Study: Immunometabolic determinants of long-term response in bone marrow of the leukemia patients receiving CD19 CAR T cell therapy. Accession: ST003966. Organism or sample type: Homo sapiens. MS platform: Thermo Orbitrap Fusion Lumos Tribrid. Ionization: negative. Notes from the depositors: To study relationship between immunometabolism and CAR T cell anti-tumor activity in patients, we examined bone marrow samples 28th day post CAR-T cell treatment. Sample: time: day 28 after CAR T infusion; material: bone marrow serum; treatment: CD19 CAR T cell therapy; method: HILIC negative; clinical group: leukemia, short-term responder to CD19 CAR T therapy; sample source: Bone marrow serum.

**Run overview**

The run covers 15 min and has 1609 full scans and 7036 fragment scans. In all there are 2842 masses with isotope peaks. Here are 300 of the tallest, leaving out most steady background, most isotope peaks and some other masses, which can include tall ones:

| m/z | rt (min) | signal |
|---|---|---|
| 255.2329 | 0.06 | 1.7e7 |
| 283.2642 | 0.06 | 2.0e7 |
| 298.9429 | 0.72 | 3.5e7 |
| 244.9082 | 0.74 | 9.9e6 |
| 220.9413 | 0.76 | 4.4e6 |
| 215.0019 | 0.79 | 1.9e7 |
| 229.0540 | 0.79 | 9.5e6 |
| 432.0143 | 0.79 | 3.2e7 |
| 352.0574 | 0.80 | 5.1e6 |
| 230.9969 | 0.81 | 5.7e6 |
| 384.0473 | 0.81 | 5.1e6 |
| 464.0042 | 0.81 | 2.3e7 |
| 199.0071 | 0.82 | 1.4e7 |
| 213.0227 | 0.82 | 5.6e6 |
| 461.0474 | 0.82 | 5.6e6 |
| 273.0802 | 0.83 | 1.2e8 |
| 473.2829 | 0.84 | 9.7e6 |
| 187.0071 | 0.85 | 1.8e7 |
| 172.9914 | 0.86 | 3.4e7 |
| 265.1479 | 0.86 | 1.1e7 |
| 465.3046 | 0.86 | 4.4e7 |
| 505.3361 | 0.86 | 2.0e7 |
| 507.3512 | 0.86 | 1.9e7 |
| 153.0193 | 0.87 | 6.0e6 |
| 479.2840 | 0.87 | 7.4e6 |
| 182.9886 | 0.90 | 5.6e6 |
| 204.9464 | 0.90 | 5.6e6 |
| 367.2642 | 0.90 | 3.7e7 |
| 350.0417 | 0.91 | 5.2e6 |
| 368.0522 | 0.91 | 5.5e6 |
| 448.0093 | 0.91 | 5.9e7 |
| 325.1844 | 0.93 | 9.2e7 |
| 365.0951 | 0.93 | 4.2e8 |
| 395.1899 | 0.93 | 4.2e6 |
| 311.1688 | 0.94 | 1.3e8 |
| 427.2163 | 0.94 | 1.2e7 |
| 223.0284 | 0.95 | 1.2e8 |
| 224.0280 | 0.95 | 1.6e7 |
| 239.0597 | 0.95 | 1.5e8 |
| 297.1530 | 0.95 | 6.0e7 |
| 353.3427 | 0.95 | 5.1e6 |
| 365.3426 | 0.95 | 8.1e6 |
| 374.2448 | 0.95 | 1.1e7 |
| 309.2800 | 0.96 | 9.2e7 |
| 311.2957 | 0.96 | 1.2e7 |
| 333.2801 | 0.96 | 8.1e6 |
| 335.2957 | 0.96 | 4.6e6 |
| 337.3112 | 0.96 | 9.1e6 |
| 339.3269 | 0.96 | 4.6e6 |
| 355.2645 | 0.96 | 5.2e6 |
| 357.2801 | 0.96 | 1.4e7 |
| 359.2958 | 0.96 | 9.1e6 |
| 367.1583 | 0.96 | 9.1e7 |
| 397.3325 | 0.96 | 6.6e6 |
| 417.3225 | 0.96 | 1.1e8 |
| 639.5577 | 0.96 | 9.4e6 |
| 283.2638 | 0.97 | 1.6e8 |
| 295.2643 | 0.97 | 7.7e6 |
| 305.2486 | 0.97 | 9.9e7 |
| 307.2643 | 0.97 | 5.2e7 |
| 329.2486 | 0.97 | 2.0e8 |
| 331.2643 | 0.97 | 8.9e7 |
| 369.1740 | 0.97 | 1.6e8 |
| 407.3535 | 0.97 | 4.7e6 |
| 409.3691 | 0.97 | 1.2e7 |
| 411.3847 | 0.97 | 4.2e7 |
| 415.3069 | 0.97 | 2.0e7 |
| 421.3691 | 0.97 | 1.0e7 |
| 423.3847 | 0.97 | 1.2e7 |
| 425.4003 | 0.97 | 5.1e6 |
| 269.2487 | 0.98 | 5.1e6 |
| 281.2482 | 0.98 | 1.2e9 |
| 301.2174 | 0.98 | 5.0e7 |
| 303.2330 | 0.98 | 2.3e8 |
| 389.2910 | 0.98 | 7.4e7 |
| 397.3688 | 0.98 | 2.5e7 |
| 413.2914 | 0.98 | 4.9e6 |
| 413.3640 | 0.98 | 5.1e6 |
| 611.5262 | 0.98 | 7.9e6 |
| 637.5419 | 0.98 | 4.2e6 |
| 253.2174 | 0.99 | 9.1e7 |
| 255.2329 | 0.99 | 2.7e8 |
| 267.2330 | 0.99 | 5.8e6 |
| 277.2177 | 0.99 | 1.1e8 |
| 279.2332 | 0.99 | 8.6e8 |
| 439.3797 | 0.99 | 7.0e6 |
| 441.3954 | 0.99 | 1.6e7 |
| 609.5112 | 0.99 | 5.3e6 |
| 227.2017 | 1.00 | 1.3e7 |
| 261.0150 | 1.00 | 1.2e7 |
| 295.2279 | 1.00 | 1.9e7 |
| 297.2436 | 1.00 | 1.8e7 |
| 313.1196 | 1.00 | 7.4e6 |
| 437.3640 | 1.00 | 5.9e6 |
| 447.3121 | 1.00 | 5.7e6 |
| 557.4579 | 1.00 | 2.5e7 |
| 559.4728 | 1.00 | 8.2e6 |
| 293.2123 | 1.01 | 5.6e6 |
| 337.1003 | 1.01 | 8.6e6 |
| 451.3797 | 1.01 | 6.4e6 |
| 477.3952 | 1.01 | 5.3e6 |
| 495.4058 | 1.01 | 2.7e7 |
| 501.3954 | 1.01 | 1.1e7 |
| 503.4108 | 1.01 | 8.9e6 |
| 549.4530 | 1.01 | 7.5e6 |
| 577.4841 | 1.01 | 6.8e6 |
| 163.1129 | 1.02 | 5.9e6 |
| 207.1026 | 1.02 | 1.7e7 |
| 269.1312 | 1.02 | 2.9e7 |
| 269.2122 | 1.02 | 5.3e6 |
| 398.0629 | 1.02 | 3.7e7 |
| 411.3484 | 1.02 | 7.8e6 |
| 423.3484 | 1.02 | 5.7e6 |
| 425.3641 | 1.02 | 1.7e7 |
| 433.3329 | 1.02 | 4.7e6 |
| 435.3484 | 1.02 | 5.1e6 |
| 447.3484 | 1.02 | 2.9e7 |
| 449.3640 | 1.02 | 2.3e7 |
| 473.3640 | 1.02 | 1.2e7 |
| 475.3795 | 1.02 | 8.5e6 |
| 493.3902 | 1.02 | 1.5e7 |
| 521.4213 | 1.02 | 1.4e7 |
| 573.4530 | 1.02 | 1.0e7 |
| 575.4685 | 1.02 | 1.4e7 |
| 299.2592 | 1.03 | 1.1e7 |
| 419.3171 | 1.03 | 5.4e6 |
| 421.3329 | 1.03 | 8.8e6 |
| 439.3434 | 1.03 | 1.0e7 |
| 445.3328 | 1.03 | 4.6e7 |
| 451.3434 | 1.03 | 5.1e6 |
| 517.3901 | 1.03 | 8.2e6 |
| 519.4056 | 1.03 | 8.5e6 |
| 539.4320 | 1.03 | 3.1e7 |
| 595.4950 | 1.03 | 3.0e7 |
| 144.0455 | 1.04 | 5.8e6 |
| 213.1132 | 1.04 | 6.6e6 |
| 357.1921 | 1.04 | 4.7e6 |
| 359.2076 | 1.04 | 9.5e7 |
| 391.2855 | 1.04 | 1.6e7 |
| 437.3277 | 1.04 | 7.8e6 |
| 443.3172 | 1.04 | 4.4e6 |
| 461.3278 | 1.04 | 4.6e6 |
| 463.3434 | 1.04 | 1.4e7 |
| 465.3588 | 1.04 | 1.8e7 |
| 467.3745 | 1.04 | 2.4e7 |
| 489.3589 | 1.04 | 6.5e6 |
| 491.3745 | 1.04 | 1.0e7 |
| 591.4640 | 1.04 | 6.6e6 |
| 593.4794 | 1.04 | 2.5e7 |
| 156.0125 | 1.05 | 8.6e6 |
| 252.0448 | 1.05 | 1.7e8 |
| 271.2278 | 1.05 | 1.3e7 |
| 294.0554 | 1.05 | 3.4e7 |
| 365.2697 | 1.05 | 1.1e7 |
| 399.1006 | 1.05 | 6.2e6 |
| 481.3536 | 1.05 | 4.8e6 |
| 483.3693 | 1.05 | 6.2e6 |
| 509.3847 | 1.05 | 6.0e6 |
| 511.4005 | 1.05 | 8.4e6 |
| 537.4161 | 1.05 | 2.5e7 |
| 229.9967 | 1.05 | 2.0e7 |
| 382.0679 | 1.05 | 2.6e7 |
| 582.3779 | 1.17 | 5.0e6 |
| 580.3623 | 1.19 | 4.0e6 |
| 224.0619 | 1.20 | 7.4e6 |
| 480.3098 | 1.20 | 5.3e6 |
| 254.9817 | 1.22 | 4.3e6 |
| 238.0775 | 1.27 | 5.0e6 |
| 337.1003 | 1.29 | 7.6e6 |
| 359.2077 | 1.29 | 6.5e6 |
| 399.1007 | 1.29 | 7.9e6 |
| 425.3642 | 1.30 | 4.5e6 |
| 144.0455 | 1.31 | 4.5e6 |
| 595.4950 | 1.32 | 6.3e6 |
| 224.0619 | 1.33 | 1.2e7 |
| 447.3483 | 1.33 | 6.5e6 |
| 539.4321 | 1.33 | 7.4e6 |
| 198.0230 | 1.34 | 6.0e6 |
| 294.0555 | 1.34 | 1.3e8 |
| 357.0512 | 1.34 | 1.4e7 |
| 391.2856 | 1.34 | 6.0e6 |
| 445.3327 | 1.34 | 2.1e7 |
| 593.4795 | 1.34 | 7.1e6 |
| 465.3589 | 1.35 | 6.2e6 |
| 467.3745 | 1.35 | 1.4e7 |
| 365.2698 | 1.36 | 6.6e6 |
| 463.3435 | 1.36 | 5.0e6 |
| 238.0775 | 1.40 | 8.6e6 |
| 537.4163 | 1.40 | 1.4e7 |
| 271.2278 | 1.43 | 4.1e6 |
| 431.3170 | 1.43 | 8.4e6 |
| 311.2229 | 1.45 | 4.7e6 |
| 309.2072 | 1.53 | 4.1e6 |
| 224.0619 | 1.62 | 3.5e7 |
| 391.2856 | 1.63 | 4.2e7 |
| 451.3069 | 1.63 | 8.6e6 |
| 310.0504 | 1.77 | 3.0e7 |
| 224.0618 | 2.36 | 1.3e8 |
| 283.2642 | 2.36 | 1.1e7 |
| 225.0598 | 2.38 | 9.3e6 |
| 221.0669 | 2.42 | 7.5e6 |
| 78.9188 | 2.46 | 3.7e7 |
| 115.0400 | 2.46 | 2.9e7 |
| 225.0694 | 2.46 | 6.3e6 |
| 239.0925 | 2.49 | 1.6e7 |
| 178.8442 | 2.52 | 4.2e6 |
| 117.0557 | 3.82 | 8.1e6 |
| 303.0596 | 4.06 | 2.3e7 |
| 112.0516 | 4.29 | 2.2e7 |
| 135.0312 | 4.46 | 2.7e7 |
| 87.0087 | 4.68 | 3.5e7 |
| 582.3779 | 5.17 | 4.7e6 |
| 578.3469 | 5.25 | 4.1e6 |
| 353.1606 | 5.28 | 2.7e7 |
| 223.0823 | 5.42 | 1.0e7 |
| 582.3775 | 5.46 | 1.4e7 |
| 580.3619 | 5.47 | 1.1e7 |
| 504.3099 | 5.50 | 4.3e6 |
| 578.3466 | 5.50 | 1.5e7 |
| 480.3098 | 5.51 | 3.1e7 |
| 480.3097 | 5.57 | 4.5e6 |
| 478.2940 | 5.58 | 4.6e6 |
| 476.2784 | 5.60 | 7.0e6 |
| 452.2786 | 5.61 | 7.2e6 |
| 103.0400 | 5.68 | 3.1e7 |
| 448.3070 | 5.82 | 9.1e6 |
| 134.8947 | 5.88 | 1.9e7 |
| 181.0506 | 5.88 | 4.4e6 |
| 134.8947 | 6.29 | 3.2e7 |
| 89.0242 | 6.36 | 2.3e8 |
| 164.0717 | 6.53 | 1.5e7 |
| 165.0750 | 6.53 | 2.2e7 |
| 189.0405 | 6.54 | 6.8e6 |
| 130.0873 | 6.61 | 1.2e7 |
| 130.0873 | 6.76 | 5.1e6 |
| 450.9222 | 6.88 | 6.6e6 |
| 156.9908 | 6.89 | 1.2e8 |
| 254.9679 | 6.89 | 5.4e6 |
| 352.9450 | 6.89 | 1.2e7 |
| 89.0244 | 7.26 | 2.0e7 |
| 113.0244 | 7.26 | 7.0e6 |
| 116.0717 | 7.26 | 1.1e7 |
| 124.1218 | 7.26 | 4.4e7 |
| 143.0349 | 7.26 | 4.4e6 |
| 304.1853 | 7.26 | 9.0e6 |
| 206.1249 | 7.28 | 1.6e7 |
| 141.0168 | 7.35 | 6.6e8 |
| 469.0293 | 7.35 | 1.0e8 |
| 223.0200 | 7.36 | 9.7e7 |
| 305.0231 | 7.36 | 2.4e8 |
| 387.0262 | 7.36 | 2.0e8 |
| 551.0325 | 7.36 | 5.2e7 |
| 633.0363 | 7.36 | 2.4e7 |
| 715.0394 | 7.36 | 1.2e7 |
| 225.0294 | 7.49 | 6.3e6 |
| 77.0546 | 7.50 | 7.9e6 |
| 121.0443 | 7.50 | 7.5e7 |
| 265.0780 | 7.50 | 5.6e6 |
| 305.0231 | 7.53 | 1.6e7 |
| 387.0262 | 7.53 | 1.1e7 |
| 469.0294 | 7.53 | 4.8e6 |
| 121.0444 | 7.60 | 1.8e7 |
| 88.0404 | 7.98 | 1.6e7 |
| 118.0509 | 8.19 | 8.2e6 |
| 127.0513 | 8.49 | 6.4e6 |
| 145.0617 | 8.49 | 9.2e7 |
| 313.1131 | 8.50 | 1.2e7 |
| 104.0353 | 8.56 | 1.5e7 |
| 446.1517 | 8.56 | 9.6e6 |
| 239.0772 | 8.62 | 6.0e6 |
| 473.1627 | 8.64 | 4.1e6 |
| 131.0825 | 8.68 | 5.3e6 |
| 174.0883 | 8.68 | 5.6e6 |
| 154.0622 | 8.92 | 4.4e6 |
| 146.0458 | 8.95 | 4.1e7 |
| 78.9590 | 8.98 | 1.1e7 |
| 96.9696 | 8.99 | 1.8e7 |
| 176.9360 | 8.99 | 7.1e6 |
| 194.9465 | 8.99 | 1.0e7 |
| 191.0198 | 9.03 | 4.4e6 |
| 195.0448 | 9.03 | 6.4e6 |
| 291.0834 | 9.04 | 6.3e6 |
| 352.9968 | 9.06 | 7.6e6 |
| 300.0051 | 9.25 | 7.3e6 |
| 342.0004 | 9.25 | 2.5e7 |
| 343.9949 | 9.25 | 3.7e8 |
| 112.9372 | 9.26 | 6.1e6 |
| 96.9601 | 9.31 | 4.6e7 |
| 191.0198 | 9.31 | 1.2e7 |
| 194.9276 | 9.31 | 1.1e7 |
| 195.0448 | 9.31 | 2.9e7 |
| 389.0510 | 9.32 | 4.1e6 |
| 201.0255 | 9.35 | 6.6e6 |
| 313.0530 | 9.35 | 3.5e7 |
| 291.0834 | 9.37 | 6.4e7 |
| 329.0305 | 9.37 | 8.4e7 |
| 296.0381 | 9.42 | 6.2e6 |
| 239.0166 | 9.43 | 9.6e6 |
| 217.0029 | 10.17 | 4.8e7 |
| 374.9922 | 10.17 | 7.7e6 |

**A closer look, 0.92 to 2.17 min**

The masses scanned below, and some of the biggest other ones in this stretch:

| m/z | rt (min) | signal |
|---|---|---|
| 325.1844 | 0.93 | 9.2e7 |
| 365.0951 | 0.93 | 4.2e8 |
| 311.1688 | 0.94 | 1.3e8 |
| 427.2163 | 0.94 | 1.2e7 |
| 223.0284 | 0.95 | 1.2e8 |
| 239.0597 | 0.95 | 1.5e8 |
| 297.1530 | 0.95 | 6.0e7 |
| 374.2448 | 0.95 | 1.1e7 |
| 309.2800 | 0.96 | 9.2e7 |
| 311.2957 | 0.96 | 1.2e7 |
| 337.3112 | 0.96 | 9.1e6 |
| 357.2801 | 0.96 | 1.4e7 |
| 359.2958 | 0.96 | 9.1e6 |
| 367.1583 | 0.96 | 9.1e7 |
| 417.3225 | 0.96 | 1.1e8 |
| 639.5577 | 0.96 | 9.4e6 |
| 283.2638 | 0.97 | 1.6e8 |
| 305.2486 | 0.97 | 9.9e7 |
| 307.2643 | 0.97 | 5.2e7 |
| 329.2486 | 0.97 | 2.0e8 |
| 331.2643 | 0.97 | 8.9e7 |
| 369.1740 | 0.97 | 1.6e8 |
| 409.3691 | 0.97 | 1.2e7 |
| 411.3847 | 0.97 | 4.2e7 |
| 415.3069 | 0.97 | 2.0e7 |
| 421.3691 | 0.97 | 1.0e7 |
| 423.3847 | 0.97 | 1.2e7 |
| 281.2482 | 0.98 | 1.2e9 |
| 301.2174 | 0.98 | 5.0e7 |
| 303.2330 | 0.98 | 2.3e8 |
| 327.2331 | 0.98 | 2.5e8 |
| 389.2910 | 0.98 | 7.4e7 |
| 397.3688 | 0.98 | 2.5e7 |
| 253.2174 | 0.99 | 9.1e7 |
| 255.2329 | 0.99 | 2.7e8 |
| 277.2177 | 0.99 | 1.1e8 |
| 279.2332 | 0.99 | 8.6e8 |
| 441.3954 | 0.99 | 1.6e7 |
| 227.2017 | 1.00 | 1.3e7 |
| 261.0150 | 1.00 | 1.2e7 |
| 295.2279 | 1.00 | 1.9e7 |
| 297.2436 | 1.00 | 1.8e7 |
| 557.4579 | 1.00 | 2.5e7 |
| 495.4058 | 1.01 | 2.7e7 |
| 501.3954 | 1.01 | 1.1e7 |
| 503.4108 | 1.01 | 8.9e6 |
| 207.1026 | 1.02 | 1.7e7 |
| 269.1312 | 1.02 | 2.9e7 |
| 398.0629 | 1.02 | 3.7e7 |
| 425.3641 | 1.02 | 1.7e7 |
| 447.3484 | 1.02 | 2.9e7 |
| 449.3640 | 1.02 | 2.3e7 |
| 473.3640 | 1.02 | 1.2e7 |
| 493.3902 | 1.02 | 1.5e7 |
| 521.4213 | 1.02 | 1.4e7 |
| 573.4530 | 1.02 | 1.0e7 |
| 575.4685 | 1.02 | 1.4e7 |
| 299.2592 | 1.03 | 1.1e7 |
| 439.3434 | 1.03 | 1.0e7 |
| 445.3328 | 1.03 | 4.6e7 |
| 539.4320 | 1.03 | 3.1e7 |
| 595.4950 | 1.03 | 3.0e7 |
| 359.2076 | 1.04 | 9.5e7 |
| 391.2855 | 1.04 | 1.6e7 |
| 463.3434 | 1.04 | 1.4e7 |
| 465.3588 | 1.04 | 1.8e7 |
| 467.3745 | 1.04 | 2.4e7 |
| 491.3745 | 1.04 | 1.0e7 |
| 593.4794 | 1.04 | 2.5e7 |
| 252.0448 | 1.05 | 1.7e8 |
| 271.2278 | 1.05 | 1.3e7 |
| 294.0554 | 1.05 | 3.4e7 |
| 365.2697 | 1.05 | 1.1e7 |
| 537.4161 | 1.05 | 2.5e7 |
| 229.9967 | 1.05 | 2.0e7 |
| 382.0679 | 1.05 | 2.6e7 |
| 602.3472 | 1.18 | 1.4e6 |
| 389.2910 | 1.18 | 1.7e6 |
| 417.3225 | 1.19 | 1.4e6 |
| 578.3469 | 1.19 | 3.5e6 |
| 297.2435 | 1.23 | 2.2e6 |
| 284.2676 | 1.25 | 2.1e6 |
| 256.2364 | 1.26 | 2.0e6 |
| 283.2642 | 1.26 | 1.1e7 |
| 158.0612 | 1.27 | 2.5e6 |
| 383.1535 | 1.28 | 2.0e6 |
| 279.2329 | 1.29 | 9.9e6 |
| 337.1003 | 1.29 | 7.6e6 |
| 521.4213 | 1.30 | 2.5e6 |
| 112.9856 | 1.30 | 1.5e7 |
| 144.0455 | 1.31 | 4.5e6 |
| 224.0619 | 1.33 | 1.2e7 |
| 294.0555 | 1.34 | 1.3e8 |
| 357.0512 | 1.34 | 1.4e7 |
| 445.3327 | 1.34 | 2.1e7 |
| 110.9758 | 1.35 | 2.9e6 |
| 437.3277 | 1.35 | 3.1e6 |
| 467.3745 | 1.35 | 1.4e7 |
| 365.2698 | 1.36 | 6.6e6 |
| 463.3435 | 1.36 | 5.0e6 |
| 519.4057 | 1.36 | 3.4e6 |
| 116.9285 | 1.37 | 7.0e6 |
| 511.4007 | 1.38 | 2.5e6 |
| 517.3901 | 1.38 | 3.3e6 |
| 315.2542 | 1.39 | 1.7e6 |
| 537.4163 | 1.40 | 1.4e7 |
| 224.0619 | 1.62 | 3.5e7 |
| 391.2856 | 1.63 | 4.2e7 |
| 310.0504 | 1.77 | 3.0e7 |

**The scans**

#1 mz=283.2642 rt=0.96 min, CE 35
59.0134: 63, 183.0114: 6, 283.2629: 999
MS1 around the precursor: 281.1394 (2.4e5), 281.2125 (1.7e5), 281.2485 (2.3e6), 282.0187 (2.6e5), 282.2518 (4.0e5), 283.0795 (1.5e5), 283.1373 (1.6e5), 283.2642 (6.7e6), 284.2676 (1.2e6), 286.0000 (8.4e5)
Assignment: C18H35O2-; most likely C18H36O2 as [M-H]-. No structure assigned. This scan alone may not settle the call.
Ranked candidates for C18H36O2 [M-H]-: 29% Palmityl acetate, CCCCCCCCCCCCCCCCOC(C)=O; 71% something else
Assigned peaks: 59.0134 C2H3O2-; 283.2629 C18H35O2- (precursor)

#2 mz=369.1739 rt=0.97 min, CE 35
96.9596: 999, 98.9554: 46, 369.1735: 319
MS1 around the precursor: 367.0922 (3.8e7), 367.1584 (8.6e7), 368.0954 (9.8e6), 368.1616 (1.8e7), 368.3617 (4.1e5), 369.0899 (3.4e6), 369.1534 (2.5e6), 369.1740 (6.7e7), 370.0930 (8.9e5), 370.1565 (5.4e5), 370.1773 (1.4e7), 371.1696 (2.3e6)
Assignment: Likely epiandrosterone sulfate, CC12CCC3C(CCC4CC(OS(=O)(=O)O)CCC43C)C1CCC2=O (C19H30O5S, [M-H]-). Likely class: Steroids and steroid derivatives.
Ranked candidates for C19H30O5S [M-H]-: 78% epiandrosterone sulfate, CC12CCC3C(CCC4CC(OS(=O)(=O)O)CCC43C)C1CCC2=O; 5% 4-androsten-3beta,17beta-diol 17-sulfate, CC12CCC(O)C=C1CCC1C2CCC2(C)C(OS(=O)(=O)O)CCC12; 17% something else
Assigned peaks: 96.9596 HO4S- hydrogen sulfate; 369.1735 C19H29O5S- (precursor)

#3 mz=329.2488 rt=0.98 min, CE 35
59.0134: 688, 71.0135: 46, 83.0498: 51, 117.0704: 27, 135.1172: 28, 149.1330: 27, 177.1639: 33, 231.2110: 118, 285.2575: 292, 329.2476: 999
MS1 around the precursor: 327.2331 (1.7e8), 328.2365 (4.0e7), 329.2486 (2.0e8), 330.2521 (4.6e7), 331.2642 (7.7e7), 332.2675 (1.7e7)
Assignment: C22H34O2, [M-H]-: FA 22:5 or an isomer (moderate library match). Belongs to fatty acid.
Assigned peaks: 59.0134 C2H3O2-; 83.0498 C5H7O-; 135.1172 C10H15-; 149.1330 C11H17-; 177.1639 C13H21-; 231.2110 C17H27- loss of C5H6O2; 285.2575 C21H33- loss of CO2; 329.2476 C22H33O2- (precursor)

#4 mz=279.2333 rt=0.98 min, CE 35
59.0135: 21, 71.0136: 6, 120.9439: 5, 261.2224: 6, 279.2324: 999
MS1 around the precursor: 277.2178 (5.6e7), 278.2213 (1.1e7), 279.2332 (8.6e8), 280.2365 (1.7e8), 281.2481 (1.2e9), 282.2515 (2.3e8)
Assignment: Composition C18H31O2-; not identified further. Possibly formed in the source.
Assigned peaks: 59.0135 C2H3O2-; 71.0136 C3H3O2-; 279.2324 C18H31O2- (precursor)

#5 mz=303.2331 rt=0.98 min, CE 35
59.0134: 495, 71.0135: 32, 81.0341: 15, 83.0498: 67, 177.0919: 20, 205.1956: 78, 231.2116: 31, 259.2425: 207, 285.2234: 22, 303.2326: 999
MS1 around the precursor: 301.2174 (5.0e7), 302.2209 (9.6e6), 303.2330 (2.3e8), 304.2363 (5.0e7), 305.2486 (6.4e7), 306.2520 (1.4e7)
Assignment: C20H31O2-; most likely C20H32O2 as [M-H]-. No structure assigned. Likely class: Fatty Acyls.
Assigned peaks: 59.0134 C2H3O2-; 71.0135 C3H3O2-; 83.0498 C5H7O-; 177.0919 C11H13O2-; 205.1956 C15H25- loss of C5H6O2; 231.2116 C17H27- loss of C3H4O2; 259.2425 C19H31- loss of CO2; 303.2326 C20H31O2- (precursor)

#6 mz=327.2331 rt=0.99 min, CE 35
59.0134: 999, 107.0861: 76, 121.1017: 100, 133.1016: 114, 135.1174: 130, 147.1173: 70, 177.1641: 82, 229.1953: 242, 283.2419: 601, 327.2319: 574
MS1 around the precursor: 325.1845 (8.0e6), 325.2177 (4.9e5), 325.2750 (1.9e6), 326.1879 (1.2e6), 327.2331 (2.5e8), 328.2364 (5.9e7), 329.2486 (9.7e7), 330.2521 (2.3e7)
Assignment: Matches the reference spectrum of FA 22:6: C22H32O2, ion [M-H]-. Class: fatty acid.
Assigned peaks: 59.0134 C2H3O2-; 107.0861 C8H11-; 121.1017 C9H13-; 133.1016 C10H13-; 135.1174 C10H15-; 147.1173 C11H15-; 177.1641 C13H21-; 229.1953 C17H25- loss of C5H6O2; 283.2419 C21H31- loss of CO2; 327.2319 C22H31O2- (precursor)

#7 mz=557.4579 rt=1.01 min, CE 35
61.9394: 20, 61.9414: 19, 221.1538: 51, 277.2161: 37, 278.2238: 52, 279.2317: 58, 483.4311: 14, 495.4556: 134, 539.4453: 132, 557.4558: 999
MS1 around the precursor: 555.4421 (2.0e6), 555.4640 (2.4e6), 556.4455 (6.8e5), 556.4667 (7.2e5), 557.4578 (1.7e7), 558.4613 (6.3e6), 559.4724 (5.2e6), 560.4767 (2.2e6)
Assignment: Composition C36H61O4-; not identified further. Likely class: Fatty Acyls.
Assigned peaks: 221.1538 C14H21O2-; 277.2161 C18H29O2-; 278.2238 C18H30O2-•; 279.2317 C18H31O2-; 495.4556 C35H59O- loss of CH2O3; 539.4453 C36H59O3- loss of H2O; 557.4558 C36H61O4- (precursor)

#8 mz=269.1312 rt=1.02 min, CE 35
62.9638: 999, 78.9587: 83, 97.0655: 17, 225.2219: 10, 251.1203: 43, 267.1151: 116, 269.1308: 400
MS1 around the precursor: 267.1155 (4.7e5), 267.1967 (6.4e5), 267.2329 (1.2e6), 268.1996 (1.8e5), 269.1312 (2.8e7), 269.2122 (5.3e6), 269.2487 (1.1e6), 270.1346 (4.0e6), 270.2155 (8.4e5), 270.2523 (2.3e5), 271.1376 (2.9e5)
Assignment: C14H22O3P-; most likely C14H23O3P as [M-H]-. No structure assigned. Likely class: Benzene and substituted derivatives.
Ranked candidates for C14H23O3P [M-H]-: 6% (2,4-ditert-butylphenyl) dihydrogen phosphite, CC(C)(C)c1ccc(OP(O)O)c(C(C)(C)C)c1; 5% 8-phenyloctyl dihydrogen phosphite, OP(O)OCCCCCCCCc1ccccc1; 89% something else
Assigned peaks: 78.9587 O3P-; 269.1308 C14H22O3P- (precursor)

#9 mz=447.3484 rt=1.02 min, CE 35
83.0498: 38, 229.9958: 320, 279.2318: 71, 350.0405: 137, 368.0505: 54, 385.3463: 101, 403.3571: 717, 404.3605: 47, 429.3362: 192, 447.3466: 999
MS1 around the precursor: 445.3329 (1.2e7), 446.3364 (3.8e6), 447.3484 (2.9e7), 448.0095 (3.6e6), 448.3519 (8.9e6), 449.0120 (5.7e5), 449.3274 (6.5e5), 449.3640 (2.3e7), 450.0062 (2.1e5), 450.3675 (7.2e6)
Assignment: C28H47O4-; most likely C28H48O4 as [M-H]-. No structure assigned. Likely class: Fatty Acyls.
Assigned peaks: 83.0498 C5H7O-; 279.2318 C18H31O2-; 385.3463 C27H45O- loss of CH2O3; 403.3571 C27H47O2- loss of CO2; 429.3362 C28H45O3- loss of H2O; 447.3466 C28H47O4- (precursor)

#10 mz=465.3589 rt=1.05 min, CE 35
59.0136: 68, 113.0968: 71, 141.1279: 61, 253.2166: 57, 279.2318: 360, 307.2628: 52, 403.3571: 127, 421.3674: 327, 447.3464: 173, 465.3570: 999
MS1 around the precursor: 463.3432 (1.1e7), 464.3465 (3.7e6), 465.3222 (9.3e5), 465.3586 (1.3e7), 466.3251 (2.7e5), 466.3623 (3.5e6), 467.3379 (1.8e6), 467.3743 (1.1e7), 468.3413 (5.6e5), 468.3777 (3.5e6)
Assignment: C28H49O5-; most likely C28H50O5 as [M-H]-. No structure assigned.
Assigned peaks: 59.0136 C2H3O2-; 113.0968 C7H13O-; 141.1279 C9H17O-; 253.2166 C16H29O2-; 279.2318 C18H31O2-; 307.2628 C20H35O2-; 403.3571 C27H47O2- loss of CH2O3; 421.3674 C27H49O3- loss of CO2; 447.3464 C28H47O4- loss of H2O; 465.3570 C28H49O5- (precursor)

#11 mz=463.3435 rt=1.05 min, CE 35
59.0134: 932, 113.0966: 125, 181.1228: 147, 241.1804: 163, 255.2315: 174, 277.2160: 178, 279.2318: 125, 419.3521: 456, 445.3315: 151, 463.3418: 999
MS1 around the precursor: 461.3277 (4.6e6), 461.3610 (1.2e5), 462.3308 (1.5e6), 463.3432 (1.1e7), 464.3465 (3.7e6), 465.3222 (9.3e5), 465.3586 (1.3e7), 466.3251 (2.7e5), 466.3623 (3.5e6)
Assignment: Ion formula probably C28H47O5-.
Assigned peaks: 59.0134 C2H3O2-; 113.0966 C7H13O-; 181.1228 C11H17O2-; 241.1804 C14H25O3-; 255.2315 C16H31O2-; 277.2160 C18H29O2-; 279.2318 C18H31O2-; 419.3521 C27H47O3- loss of CO2; 463.3418 C28H47O5- (precursor)

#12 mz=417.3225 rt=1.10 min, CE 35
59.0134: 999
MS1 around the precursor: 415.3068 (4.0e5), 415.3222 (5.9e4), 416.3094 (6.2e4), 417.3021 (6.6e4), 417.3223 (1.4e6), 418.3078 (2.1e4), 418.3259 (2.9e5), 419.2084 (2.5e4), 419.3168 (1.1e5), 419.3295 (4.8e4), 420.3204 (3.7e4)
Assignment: Composition C23H45O6-; not identified further. This scan alone may not settle the call.
Assigned peaks: 59.0134 C2H3O2-

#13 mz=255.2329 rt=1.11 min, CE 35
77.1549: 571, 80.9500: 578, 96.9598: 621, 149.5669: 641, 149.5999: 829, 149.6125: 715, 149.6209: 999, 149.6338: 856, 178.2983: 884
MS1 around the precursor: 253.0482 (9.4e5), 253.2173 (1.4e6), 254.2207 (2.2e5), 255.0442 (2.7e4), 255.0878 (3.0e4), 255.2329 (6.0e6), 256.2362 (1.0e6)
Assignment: Ion formula probably C16H31O2-. This scan alone may not settle the call. Much of the strong signal is not assigned to this ion.

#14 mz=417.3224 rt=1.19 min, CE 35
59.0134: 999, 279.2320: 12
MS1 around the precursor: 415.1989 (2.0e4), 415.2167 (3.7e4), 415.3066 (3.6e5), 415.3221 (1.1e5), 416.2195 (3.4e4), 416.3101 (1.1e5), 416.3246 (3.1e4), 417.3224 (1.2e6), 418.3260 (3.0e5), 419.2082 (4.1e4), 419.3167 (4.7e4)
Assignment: Ion formula probably C23H45O6-.
Assigned peaks: 59.0134 C2H3O2-

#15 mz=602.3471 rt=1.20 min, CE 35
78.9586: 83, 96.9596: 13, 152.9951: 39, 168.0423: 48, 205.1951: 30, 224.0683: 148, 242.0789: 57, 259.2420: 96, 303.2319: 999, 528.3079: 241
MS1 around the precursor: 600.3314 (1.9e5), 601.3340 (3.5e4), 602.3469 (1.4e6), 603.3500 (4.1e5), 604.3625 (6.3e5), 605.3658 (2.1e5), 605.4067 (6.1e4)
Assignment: Likely the lipid LPC 20:4 (C28H50NO7P, [M+CH3COO]-).
Assigned peaks: 78.9586 O3P-; 168.0423 C4H11NO4P-; 224.0683 C7H15NO5P-; 242.0789 C7H17NO6P-; 259.2420 C19H31-; 303.2319 C20H31O2-; 528.3079 C27H47NO7P- loss of C3H6O2

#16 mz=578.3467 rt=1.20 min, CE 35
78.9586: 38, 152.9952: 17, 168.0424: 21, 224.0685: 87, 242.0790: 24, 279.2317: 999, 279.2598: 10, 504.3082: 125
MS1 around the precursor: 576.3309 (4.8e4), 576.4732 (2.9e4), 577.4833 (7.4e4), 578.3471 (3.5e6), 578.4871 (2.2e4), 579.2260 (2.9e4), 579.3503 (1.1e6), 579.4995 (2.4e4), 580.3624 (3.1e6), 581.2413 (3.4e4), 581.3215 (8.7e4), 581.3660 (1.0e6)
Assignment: Ion formula probably C28H53NO9P-. Likely class: Glycerophospholipids.
Assigned peaks: 224.0685 C7H15NO5P-; 279.2317 C18H31O2-; 504.3082 C25H47NO7P- loss of C3H6O2

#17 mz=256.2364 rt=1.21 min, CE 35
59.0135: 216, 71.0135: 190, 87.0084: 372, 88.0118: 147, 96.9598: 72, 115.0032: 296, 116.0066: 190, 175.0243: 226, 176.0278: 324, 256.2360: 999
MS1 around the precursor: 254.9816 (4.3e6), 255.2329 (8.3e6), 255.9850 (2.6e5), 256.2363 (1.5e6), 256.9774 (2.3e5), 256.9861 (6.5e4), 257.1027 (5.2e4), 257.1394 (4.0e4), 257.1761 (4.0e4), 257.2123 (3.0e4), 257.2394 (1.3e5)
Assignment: Ion formula probably C16H31O2-. The selected precursor is its M+1 isotope peak.

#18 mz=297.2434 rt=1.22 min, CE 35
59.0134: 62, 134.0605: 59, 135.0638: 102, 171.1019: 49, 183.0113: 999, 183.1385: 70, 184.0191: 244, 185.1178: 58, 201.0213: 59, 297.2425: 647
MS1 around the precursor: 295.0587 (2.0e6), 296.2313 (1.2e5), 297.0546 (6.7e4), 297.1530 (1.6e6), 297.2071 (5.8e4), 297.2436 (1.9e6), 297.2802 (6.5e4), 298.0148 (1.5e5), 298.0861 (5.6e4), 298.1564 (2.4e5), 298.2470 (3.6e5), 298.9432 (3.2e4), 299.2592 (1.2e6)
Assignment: C18H33O3-; most likely C18H34O3 as [M-H]-. No structure assigned.

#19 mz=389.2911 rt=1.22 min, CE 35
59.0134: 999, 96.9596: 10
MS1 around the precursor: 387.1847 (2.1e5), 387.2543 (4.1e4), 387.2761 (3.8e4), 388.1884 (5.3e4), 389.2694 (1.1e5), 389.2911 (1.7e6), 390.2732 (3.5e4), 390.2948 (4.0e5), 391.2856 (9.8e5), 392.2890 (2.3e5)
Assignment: Composition C21H41O6-; not identified further. This scan alone may not settle the call.
Assigned peaks: 59.0134 C2H3O2-

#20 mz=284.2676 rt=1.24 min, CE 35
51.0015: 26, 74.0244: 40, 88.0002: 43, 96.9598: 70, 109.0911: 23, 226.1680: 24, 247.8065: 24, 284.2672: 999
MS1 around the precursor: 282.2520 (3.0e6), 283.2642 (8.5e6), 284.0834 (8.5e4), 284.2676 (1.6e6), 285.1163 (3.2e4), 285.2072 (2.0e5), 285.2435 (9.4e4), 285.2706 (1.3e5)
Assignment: Ion formula probably C18H35O2-. The selected precursor is its M+1 isotope peak.

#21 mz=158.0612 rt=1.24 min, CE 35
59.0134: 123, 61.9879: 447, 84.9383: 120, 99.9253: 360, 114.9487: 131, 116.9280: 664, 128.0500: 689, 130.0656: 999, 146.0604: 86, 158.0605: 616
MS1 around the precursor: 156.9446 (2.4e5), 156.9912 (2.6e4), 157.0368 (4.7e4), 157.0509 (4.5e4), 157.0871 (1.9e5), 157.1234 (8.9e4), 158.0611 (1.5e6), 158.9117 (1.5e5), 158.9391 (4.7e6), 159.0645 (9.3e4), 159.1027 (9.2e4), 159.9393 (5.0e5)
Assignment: Composition C10H8NO-; not identified further.

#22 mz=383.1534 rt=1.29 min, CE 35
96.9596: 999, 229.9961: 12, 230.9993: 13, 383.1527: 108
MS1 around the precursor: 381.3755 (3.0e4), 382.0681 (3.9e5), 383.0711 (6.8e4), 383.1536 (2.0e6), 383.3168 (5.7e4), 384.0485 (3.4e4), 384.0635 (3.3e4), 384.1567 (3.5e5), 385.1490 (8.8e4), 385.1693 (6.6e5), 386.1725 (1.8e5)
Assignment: C19H27O6S-; most likely C19H28O6S as [M-H]-. No structure assigned.
Ranked candidates for C19H28O6S [M-H]-: 40% 3beta-sulfooxy-16alpha-hydroxy-androst-5-en-17-one, CC12CCC3C(CC=C4CC(OS(=O)(=O)O)CCC43C)C1CC(O)C2=O; 5% CC12CCC3C(C(O)C=C4CC(OS(=O)(=O)O)CCC43C)C1CCC2=O; 3% CC12CCC3C(CC=C4CC(O)CCC43C)C1CC(OS(=O)(=O)O)C2=O; 52% something else
Assigned peaks: 96.9596 HO4S-; 383.1527 C19H27O6S- (precursor)

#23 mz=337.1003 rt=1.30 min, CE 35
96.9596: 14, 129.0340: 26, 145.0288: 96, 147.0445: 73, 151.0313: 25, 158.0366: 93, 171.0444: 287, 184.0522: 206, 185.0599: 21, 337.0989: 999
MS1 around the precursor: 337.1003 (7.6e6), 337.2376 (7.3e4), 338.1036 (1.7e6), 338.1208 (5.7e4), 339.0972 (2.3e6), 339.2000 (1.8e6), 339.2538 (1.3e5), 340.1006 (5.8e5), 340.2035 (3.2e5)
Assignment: Ion formula probably C21H18ClO2-.
Assigned peaks: 129.0340 C9H5O-; 145.0288 C9H5O2-; 147.0445 C9H7O2-; 151.0313 C9H8Cl-; 158.0366 C10H6O2-•; 171.0444 C11H7O2-; 184.0522 C12H8O2-•; 185.0599 C12H9O2-; 337.0989 C21H18ClO2- (precursor)

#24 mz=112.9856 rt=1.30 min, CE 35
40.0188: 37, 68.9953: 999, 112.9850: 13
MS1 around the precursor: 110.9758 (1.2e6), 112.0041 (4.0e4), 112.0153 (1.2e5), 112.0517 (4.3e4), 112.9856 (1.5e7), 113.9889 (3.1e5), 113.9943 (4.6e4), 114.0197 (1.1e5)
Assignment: Tentatively Trifluoroacetic acid, O=C(O)C(F)(F)F or a related isomer (C2HF3O2, [M-H]-). Likely class: Carboxylic acids and derivatives.
Ranked candidates for C2HF3O2 [M-H]-: 49% Trifluoroacetic acid, O=C(O)C(F)(F)F; 51% something else
Assigned peaks: 68.9953 CF3- loss of CO2; 112.9850 C2F3O2- (precursor)

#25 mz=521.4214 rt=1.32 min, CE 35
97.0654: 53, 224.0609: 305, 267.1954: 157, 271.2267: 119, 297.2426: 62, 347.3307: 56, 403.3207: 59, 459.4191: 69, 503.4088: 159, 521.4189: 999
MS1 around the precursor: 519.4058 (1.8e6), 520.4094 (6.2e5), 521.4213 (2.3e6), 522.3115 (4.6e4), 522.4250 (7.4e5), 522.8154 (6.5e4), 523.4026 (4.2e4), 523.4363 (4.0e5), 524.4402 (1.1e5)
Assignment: C32H57O5-; most likely C32H58O5 as [M-H]-. No structure assigned.
Assigned peaks: 97.0654 C6H9O-; 267.1954 C16H27O3-; 271.2267 C16H31O3-; 297.2426 C18H33O3-; 347.3307 C24H43O-; 403.3207 C26H43O3-; 459.4191 C31H55O2- loss of CH2O3; 503.4088 C32H55O4- loss of H2O; 521.4189 C32H57O5- (precursor)

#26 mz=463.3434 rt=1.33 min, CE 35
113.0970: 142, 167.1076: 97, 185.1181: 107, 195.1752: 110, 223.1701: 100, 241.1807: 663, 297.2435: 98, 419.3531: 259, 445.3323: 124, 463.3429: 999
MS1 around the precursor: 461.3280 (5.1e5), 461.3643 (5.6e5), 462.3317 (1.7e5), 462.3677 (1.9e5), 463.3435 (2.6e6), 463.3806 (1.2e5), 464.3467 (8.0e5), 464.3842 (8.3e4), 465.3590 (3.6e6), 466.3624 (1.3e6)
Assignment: C28H47O5-; most likely C28H48O5 as [M-H]-. No structure assigned.
Assigned peaks: 113.0970 C7H13O-; 167.1076 C10H15O2-; 185.1181 C10H17O3-; 195.1752 C13H23O-; 223.1701 C14H23O2-; 241.1807 C14H25O3-; 463.3429 C28H47O5- (precursor)

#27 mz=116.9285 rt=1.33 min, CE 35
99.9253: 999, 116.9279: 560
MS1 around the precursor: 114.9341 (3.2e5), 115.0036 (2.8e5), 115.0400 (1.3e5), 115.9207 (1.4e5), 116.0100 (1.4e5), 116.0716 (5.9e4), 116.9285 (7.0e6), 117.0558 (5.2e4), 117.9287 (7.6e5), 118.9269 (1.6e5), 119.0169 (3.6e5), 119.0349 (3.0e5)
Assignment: Reads as inorganic or metal-containing ion. This scan alone may not settle the call.

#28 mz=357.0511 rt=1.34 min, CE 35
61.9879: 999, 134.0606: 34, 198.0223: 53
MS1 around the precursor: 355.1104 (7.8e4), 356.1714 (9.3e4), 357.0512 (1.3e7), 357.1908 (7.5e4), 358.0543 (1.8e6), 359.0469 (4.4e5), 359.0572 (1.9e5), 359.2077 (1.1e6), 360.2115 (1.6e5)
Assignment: Ion formula probably C12H13N4O7S-.
Assigned peaks: 198.0223 C8H8NO3S-

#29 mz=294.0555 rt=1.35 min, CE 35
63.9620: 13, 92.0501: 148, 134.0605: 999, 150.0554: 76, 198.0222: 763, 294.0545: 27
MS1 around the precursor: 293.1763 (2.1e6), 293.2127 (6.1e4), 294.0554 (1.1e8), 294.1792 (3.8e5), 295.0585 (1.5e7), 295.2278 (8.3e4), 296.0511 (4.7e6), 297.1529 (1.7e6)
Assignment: [M-H]- of C12H13N3O4S; best candidate, uncertain: Acetyl-sulfamethoxazole, CC(=O)Nc1ccc(S(=O)(=O)Nc2cc(C)on2)cc1. Likely class: Benzene and substituted derivatives.
Ranked candidates for C12H13N3O4S [M-H]-: 53% Acetyl-sulfamethoxazole, CC(=O)Nc1ccc(S(=O)(=O)Nc2cc(C)on2)cc1; 47% something else
Assigned peaks: 92.0501 C6H6N-; 134.0605 C8H8NO-; 150.0554 C8H8NO2-; 198.0222 C8H8NO3S- loss of C4H4N2O; 294.0545 C12H12N3O4S- (precursor)

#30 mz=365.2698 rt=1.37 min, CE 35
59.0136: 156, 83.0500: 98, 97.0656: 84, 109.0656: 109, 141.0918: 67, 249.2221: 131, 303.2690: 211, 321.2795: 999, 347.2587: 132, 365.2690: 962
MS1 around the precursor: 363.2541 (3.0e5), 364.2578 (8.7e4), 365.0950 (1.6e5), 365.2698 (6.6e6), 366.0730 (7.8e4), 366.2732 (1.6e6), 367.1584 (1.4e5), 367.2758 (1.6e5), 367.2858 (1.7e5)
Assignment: C22H37O4-; most likely C22H38O4 as [M-H]-. No structure assigned.

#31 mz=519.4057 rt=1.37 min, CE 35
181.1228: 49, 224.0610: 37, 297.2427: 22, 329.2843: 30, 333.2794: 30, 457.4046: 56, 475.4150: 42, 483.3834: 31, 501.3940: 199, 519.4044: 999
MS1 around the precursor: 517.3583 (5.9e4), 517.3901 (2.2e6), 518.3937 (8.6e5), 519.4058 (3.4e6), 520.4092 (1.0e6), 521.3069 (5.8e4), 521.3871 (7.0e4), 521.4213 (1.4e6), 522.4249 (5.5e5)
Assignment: Composition C32H55O5-; not identified further.

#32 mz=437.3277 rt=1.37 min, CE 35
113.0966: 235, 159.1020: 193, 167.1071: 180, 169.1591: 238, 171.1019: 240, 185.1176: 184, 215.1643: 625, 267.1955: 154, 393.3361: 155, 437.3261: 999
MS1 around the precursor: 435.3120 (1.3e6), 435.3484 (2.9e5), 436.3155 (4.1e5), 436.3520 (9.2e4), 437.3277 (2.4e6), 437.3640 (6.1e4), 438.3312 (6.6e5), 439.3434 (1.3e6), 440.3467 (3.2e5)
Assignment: Ion formula probably C26H45O5-.
Assigned peaks: 113.0966 C7H13O-; 159.1020 C8H15O3-; 167.1071 C10H15O2-; 169.1591 C11H21O-; 171.1019 C9H15O3-; 185.1176 C10H17O3-; 215.1643 C12H23O3-; 267.1955 C16H27O3-; 393.3361 C25H45O3- loss of CO2; 437.3261 C26H45O5- (precursor)

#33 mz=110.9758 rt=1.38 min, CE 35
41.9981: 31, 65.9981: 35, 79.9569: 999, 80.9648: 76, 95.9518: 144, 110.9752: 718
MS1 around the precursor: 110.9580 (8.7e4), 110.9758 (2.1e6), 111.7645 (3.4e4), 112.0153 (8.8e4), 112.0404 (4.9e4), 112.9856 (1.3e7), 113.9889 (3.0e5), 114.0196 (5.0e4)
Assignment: Likely Methyl bisulfate, COS(=O)(=O)O (CH4O4S, [M-H]-). Likely class: Organic sulfuric acids and derivatives.
Ranked candidates for CH4O4S [M-H]-: 81% Methyl bisulfate, COS(=O)(=O)O; 19% something else
Assigned peaks: 80.9648 HO3S- loss of CH2O; 110.9752 CH3O4S- (precursor)

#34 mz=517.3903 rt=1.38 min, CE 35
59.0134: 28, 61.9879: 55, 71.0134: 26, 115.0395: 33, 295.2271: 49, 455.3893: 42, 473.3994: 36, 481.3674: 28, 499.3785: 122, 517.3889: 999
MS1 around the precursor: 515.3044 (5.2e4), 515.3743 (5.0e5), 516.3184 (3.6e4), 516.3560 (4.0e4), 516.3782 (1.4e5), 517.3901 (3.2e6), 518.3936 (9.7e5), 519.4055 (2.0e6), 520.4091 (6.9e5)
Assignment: Composition C32H53O5-; not identified further.
Assigned peaks: 59.0134 C2H3O2-; 71.0134 C3H3O2-; 115.0395 C5H7O3-; 295.2271 C18H31O3-; 481.3674 C32H49O3- loss of 2 H2O; 517.3889 C32H53O5- (precursor)

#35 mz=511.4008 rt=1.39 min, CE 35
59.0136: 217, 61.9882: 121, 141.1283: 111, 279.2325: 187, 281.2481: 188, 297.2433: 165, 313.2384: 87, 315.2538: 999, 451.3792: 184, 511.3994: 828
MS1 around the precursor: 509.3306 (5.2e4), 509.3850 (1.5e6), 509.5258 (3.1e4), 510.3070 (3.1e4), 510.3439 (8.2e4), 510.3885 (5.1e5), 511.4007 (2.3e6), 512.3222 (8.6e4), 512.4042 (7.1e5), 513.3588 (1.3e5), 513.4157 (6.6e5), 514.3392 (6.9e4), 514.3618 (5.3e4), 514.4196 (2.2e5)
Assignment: Ion formula probably C30H55O6-.

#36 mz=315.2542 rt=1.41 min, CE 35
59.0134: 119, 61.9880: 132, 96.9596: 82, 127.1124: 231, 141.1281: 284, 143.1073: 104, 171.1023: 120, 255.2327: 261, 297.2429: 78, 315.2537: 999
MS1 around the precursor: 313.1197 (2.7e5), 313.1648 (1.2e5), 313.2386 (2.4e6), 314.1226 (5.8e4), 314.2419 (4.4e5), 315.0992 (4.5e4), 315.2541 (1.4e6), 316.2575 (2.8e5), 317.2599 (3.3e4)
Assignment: Composition C18H35O4-; not identified further. Likely class: Fatty Acyls.
Assigned peaks: 59.0134 C2H3O2-; 127.1124 C8H15O-; 141.1281 C9H17O-; 143.1073 C8H15O2-; 171.1023 C9H15O3-; 297.2429 C18H33O3- loss of H2O; 315.2537 C18H35O4- (precursor)

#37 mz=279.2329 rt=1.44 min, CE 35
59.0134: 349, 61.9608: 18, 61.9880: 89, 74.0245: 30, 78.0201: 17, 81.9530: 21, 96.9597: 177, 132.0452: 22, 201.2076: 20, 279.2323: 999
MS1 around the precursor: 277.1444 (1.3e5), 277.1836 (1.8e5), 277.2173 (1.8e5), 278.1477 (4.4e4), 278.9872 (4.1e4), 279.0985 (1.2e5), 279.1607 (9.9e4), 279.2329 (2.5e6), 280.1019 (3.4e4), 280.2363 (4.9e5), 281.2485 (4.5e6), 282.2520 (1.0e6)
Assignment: Composition C18H31O2-; not identified further.
Assigned peaks: 59.0134 C2H3O2-; 279.2323 C18H31O2- (precursor)

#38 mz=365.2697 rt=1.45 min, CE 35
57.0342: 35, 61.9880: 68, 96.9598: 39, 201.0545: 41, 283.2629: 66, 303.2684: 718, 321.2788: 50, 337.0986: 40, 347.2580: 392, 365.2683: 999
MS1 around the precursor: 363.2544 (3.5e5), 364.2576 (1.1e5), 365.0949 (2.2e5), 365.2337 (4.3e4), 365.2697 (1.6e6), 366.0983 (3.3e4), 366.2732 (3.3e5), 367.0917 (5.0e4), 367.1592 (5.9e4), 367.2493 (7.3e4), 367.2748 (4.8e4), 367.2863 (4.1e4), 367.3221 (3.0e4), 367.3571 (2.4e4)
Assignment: Composition C22H37O4-; not identified further. Likely class: Fatty Acyls.
Assigned peaks: 57.0342 C3H5O-; 283.2629 C18H35O2- loss of C4H2O2; 303.2684 C21H35O- loss of CH2O3; 321.2788 C21H37O2- loss of CO2; 347.2580 C22H35O3- loss of H2O; 365.2683 C22H37O4- (precursor)

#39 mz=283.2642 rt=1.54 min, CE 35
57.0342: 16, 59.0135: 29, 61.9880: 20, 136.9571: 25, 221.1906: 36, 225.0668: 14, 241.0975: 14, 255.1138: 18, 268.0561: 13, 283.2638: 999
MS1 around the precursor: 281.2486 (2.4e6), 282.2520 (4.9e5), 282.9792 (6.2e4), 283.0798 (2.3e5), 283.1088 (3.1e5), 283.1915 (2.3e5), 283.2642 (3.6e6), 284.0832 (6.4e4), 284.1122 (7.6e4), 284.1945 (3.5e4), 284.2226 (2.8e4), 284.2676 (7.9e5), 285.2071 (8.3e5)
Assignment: Composition C18H35O2-; not identified further.

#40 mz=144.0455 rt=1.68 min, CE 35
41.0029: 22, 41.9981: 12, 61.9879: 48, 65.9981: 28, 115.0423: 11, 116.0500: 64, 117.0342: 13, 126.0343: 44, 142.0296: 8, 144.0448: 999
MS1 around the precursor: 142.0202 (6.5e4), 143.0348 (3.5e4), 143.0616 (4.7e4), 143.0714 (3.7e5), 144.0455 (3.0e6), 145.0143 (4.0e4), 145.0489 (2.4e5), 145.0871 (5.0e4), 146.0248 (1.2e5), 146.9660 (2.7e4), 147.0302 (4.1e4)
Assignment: Composition C9H6NO-; not identified further.
Assigned peaks: 41.0029 C2HO-; 41.9981 CNO-; 65.9981 C3NO- loss of C6H6; 115.0423 C8H5N-•; 116.0500 C8H6N- loss of CO; 117.0342 C8H5O- loss of HCN; 144.0448 C9H6NO- (precursor)

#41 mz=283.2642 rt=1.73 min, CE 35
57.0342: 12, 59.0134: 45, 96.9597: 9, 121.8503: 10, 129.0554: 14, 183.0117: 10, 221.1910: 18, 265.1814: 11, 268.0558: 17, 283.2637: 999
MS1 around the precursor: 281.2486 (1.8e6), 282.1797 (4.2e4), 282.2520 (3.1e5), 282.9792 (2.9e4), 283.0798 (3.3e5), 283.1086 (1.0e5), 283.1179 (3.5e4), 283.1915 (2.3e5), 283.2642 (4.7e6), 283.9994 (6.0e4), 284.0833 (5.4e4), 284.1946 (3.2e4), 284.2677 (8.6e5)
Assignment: C18H35O2-; most likely C18H36O2 as [M-H]-. No structure assigned.
Assigned peaks: 57.0342 C3H5O-; 59.0134 C2H3O2-; 221.1910 C15H25O-; 283.2637 C18H35O2- (precursor)

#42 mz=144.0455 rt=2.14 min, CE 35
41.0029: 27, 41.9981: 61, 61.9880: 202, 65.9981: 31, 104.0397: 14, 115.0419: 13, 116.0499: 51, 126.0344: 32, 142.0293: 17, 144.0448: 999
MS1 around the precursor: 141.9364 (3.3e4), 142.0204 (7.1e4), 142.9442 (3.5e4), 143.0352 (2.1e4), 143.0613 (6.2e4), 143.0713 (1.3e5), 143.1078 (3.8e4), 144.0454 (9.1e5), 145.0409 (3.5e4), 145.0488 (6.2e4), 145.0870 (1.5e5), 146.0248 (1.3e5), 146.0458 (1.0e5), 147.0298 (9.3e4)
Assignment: Composition C9H6NO-; not identified further.
Assigned peaks: 41.0029 C2HO-; 41.9981 CNO-; 65.9981 C3NO- loss of C6H6; 116.0499 C8H6N- loss of CO; 144.0448 C9H6NO- (precursor)

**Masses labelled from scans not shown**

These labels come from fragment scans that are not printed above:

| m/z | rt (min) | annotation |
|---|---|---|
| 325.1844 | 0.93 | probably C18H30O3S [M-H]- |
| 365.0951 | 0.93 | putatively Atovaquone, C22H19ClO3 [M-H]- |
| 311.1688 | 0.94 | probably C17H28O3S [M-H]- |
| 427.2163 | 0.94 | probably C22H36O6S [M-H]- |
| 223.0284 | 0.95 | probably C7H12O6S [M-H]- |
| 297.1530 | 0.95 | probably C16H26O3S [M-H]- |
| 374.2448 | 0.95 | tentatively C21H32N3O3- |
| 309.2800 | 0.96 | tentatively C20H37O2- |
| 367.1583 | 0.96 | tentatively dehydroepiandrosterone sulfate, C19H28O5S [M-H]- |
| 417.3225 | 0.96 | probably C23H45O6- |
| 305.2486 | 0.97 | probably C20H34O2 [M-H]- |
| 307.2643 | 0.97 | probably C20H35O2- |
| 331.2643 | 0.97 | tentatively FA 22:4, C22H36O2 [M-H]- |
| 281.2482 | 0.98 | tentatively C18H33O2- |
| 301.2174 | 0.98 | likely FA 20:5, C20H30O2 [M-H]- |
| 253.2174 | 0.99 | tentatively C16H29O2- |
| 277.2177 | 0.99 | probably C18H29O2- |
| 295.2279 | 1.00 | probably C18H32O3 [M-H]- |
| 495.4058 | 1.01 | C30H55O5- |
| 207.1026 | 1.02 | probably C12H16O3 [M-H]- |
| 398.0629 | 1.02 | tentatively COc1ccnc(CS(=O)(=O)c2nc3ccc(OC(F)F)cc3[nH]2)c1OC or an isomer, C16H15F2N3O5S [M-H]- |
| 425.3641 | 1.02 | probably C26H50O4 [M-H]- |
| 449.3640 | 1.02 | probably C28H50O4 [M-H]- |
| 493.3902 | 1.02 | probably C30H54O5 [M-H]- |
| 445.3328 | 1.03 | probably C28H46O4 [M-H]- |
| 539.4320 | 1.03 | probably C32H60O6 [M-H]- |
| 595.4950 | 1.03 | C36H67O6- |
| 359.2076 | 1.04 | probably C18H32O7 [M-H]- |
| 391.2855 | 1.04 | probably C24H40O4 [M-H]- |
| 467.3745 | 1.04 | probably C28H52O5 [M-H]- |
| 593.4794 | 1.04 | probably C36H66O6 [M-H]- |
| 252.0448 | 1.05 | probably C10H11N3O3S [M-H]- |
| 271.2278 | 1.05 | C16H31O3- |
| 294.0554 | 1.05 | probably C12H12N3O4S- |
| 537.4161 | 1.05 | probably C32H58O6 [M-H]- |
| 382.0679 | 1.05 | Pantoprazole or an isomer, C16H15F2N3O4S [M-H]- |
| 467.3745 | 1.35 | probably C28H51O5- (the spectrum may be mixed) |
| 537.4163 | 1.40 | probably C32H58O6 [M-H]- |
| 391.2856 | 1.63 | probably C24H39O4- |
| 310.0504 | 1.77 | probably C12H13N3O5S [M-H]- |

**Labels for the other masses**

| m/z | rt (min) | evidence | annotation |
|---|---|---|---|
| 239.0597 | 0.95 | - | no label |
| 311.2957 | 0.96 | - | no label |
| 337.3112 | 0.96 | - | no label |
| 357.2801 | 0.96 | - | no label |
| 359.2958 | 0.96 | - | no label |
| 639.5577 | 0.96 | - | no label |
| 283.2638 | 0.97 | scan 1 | probably C18H36O2 [M-H]- |
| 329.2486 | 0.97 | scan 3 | tentatively FA 22:5 or an isomer, C22H34O2 [M-H]- |
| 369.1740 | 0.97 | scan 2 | likely epiandrosterone sulfate, C19H30O5S [M-H]- |
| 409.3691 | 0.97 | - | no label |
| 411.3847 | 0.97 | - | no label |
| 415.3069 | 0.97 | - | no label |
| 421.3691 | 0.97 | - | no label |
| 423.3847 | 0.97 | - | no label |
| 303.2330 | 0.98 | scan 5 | probably C20H32O2 [M-H]- |
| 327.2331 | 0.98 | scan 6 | putatively FA 22:6, C22H32O2 [M-H]- |
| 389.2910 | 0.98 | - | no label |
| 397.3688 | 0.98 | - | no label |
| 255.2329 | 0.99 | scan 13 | tentatively C16H31O2- (the spectrum may be mixed) |
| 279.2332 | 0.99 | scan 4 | C18H31O2- |
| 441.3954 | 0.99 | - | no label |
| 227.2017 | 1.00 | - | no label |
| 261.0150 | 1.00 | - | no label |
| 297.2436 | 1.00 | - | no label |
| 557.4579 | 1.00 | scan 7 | C36H61O4- |
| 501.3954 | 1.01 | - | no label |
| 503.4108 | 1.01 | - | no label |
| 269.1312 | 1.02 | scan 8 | probably C14H23O3P [M-H]- |
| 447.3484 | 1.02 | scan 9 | probably C28H48O4 [M-H]- |
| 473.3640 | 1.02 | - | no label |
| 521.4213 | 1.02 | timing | probably [M-H-H2O]- of the molecule that gives 539.4320 (C32H60O6) |
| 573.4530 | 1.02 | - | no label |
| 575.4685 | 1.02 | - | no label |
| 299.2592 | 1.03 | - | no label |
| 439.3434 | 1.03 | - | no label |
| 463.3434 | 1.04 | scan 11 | tentatively C28H47O5- |
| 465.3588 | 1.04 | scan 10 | probably C28H50O5 [M-H]- |
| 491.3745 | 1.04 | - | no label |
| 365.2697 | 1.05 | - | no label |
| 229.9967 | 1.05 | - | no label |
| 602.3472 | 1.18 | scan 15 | likely LPC 20:4, C28H50NO7P [M+CH3COO]- |
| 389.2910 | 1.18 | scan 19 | probably C21H41O6- |
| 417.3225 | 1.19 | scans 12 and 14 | probably C23H45O6- |
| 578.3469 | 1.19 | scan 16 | tentatively C28H53NO9P- |
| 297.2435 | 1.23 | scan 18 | probably C18H34O3 [M-H]- |
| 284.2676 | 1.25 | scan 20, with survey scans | probably an isotope peak of 283.2642 |
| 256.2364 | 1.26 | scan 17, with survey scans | probably an isotope peak of 255.2330 |
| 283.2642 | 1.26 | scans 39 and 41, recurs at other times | probably C18H36O2 [M-H]- (perhaps background, or a peak's tail) |
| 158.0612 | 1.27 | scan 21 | probably C10H8NO- |
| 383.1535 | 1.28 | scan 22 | probably C19H28O6S [M-H]- |
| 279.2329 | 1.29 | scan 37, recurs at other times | C18H31O2- (perhaps background, or a peak's tail) |
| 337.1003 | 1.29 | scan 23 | tentatively C21H18ClO2- |
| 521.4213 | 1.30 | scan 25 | probably C32H58O5 [M-H]- |
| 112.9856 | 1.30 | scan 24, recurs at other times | tentatively Trifluoroacetic acid or an isomer, C2HF3O2 [M-H]-, usually a lab contaminant (perhaps background, or a peak's tail) |
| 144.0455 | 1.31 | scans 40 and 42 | C9H6NO- |
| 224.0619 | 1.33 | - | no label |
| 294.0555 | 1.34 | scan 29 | tentatively Acetyl-sulfamethoxazole, C12H13N3O4S [M-H]- |
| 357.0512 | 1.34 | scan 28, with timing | probably [M+NO3]- of the molecule that gives 294.0555 (tentatively Acetyl-sulfamethoxazole) |
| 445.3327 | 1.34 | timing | probably [M-H-H2O]- of the molecule that gives 463.3435 (C28H48O5) |
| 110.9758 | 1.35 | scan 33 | likely Methyl bisulfate, CH4O4S [M-H]- |
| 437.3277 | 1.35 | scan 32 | tentatively C26H45O5- |
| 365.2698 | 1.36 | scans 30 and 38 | probably C22H38O4 [M-H]- |
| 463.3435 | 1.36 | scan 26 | probably C28H48O5 [M-H]- |
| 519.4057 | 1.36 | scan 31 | probably C32H55O5- |
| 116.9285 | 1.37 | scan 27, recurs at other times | probably an inorganic or metal-containing ion (perhaps background, or a peak's tail) |
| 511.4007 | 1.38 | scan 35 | tentatively C30H55O6- |
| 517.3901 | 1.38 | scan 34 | C32H53O5- |
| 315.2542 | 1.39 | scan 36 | C18H35O4- |
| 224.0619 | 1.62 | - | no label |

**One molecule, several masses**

- At 1.03 min, 2 masses probably come from one molecule, C32H60O6: 539.4320 [M-H]- and 521.4213 [M-H-H2O]-.
- At 1.34 min, 2 masses probably come from one molecule, tentatively Acetyl-sulfamethoxazole (C12H13N3O4S): 294.0555 [M-H]- and 357.0512 [M+NO3]-.
- At 1.36 min, 2 masses probably come from one molecule, C28H48O5: 463.3435 [M-H]- and 445.3327 [M-H-H2O]-.